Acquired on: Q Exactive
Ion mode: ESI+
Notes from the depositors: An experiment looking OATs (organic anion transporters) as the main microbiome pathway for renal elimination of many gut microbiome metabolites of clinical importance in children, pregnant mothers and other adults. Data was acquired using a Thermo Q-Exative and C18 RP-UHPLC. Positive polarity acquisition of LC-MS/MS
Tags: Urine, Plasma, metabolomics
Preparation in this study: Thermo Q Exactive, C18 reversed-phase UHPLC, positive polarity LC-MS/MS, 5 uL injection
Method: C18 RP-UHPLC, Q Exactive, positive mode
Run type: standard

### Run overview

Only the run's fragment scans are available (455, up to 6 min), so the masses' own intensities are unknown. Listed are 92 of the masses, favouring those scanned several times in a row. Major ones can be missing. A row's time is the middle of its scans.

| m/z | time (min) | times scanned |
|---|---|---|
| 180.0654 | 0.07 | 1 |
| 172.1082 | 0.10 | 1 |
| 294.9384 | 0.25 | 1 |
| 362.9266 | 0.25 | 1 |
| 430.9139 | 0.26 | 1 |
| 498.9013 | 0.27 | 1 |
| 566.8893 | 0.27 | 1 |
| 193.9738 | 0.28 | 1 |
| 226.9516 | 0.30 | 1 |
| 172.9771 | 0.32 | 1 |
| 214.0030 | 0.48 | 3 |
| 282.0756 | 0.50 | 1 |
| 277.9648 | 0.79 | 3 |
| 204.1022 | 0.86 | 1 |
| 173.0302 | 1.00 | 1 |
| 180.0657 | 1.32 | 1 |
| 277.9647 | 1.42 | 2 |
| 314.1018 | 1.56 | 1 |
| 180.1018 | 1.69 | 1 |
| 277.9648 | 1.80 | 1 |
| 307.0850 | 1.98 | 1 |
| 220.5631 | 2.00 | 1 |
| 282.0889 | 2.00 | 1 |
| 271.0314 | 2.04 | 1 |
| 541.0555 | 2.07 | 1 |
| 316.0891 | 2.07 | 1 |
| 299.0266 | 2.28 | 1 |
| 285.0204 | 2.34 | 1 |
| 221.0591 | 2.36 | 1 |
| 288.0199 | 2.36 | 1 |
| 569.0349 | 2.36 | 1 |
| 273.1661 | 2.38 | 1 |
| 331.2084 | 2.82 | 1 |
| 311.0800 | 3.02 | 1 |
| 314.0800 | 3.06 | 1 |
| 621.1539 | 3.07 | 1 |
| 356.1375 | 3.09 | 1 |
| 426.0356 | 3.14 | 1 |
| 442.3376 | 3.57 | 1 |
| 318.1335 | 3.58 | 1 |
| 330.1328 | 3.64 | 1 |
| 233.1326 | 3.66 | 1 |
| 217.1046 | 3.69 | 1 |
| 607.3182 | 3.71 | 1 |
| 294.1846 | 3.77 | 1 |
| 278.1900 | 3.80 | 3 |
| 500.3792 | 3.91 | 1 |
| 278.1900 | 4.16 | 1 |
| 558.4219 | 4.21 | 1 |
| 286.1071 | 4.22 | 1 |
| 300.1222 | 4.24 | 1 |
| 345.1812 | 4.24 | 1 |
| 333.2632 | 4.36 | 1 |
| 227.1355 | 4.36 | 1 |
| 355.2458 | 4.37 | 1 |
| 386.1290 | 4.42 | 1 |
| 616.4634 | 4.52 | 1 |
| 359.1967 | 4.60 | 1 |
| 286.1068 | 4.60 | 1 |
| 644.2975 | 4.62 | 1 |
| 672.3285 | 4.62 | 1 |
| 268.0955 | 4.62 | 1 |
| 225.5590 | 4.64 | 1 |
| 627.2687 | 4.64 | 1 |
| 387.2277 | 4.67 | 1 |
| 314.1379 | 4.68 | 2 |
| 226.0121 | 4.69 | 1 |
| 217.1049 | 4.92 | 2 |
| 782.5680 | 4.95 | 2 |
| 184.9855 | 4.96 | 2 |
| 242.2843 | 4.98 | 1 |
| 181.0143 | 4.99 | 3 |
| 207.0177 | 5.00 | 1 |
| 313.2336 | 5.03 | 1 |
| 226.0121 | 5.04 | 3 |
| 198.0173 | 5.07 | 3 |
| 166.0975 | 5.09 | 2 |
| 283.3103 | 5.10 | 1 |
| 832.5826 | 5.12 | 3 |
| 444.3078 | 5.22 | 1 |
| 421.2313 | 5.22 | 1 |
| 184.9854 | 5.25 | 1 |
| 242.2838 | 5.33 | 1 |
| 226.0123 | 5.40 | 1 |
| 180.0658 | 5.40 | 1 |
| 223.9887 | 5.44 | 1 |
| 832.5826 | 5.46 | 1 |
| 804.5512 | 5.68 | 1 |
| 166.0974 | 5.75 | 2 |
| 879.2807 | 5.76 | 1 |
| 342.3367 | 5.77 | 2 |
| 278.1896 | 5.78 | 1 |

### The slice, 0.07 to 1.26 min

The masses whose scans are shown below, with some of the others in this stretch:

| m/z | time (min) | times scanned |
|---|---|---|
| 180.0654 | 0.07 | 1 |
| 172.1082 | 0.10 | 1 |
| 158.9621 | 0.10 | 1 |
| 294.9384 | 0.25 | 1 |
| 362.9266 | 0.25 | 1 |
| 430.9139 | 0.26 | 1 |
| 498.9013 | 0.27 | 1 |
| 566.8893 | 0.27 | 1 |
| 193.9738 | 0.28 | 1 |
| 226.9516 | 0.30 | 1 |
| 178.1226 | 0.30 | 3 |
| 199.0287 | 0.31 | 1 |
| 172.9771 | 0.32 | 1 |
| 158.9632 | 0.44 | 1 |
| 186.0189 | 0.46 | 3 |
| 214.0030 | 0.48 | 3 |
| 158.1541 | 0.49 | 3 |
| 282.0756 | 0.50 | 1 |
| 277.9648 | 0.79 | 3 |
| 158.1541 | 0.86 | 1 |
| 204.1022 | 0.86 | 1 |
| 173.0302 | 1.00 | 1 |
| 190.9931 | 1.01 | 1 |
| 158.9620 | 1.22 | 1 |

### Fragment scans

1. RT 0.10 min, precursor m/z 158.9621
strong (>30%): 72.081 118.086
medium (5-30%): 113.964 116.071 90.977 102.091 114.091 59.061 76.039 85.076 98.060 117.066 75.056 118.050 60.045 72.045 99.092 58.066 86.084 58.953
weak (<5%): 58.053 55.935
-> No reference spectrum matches. No formula scored well.

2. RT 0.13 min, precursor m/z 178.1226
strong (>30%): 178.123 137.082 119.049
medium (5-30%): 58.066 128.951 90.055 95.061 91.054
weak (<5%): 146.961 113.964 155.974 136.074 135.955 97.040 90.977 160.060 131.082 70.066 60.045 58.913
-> Composition C11H16NO+; not identified further.

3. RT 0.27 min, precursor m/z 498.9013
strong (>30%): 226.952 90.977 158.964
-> Reads as salt cluster ion. (p = 0.96)

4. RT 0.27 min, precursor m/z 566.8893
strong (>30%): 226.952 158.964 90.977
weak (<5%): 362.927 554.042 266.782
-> Reads as salt cluster ion. (p = 0.80)

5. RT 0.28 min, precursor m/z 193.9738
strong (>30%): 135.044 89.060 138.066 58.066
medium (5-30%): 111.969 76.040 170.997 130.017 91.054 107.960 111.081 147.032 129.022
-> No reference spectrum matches. No formula scored well.

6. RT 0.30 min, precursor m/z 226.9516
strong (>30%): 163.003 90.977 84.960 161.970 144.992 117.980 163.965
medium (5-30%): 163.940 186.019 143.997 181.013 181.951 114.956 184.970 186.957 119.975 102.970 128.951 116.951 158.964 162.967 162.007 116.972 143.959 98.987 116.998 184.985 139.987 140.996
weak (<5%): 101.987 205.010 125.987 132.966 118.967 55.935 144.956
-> Reads as salt cluster ion. (p = 0.80)

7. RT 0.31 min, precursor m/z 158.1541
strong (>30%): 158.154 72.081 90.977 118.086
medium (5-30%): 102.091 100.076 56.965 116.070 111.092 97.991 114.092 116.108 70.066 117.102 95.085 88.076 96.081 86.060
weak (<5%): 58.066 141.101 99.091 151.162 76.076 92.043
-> C9H20NO+; most likely C9H19NO as [M+H]+. No structure assigned. (p = 0.84).
Fragment ions:
58.066: C3H8N+
70.066: C4H8N+
72.081: C4H10N+
76.076: C3H10NO+
86.060: C4H8NO+
88.076: C4H10NO+
95.085: C7H11+
96.081: C6H10N+
100.076: C5H10NO+
102.091: C5H12NO+
114.092: C6H12NO+
116.108: C6H14NO+
158.154: C9H20NO+ precursor

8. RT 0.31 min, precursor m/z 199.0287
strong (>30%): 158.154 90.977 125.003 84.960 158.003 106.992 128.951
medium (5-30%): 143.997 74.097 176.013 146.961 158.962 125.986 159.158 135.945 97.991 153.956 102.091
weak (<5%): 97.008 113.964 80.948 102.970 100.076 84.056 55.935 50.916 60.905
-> Reads as iron adduct ion (FeC7H13NO2+). (p = 0.97)

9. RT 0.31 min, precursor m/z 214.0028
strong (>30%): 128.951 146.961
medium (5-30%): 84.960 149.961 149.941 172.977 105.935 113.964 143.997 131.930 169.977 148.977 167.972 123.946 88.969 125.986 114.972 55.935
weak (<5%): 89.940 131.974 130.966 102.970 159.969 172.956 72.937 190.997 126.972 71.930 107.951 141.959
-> Reads as inorganic or metal-containing ion. (p = 0.80)

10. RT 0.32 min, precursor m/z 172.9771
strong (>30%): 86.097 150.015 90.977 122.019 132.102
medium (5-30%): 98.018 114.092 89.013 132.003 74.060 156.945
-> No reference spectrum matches. No formula scored well.

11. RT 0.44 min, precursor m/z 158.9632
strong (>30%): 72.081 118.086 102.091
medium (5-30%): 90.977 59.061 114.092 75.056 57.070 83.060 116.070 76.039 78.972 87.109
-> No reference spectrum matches. No formula scored well.

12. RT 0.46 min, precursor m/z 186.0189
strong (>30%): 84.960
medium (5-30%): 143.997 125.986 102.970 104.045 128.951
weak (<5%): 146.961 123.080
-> Best ion formula, uncertain: C10H4NO3+. May be an in-source fragment. Much of the strong signal is not assigned to this ion.

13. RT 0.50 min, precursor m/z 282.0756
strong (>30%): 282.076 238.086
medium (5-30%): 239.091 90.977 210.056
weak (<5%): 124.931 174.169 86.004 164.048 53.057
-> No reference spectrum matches. Ranked ion formulas (unconfirmed): C16H12NO4+, score 0.70. Assuming C16H12NO4+: assigned ions: 238.086 C15H12NO2+, 210.056 C13H8NO2+. Mass differences fit CO2 to 238.086.

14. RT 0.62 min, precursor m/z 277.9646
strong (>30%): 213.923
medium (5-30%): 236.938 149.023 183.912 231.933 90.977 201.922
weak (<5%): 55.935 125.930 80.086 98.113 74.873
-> Reads as inorganic or metal-containing ion. (p = 0.80)

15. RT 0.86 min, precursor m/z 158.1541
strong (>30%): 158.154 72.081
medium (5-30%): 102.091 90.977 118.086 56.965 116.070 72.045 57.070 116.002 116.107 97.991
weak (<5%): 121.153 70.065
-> C9H20NO+; most likely C9H19NO as [M+H]+. No structure assigned. (p = 0.75).
Fragment ions:
57.070: C4H9+
70.065: C4H8N+
72.045: C3H6NO+
72.081: C4H10N+
102.091: C5H12NO+
116.107: C6H14NO+
158.154: C9H20NO+ precursor

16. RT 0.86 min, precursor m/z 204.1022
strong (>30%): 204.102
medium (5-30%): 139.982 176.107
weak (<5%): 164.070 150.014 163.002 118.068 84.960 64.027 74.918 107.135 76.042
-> Best ion formula, uncertain: C12H14NO2+.

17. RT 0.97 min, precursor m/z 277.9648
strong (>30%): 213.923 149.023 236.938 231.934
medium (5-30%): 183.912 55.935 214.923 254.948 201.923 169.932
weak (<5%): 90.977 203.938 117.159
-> Reads as inorganic or metal-containing ion. (p = 0.80)

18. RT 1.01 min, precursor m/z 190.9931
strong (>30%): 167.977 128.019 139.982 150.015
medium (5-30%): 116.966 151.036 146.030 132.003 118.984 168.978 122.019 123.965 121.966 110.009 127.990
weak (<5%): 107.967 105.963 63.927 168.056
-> Reads as inorganic or metal-containing ion. A better scan would help confirm this. (p = 0.78)

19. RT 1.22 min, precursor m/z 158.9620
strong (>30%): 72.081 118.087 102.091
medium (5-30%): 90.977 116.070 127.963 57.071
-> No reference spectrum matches. No formula scored well.

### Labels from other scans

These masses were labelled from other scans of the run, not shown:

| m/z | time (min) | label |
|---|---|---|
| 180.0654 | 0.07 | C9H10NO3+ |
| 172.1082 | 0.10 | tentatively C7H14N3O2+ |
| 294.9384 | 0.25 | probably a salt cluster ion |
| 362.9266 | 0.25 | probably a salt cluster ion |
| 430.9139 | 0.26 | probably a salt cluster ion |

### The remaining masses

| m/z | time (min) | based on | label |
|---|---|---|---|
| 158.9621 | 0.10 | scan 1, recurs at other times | no label (perhaps background, or a peak's tail) |
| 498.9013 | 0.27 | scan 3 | probably a salt cluster ion |
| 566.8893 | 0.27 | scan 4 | probably a salt cluster ion |
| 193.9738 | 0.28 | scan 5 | no label |
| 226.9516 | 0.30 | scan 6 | probably a salt cluster ion |
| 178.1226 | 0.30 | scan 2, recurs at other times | probably C11H16NO+ (perhaps background, or a peak's tail) |
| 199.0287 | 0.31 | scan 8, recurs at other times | probably an iron adduct ion (perhaps background, or a peak's tail) |
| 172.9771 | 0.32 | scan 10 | no label |
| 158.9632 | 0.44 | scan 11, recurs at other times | no label (perhaps background, or a peak's tail) |
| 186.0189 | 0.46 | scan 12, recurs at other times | tentatively C10H4NO3+ (the spectrum may be mixed) (perhaps background, or a peak's tail) |
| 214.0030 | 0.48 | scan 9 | probably an inorganic or metal-containing ion |
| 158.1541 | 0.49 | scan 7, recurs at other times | probably C9H19NO [M+H]+ (perhaps background, or a peak's tail) |
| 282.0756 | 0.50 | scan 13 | no label |
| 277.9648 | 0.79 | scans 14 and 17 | probably an inorganic or metal-containing ion |
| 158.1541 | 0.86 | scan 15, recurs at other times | probably C9H19NO [M+H]+ (perhaps background, or a peak's tail) |
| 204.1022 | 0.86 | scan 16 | tentatively C12H14NO2+ |
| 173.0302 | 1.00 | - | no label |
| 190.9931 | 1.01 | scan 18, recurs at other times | probably an inorganic or metal-containing ion (perhaps background, or a peak's tail) |
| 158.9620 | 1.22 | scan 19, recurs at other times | no label (perhaps background, or a peak's tail) |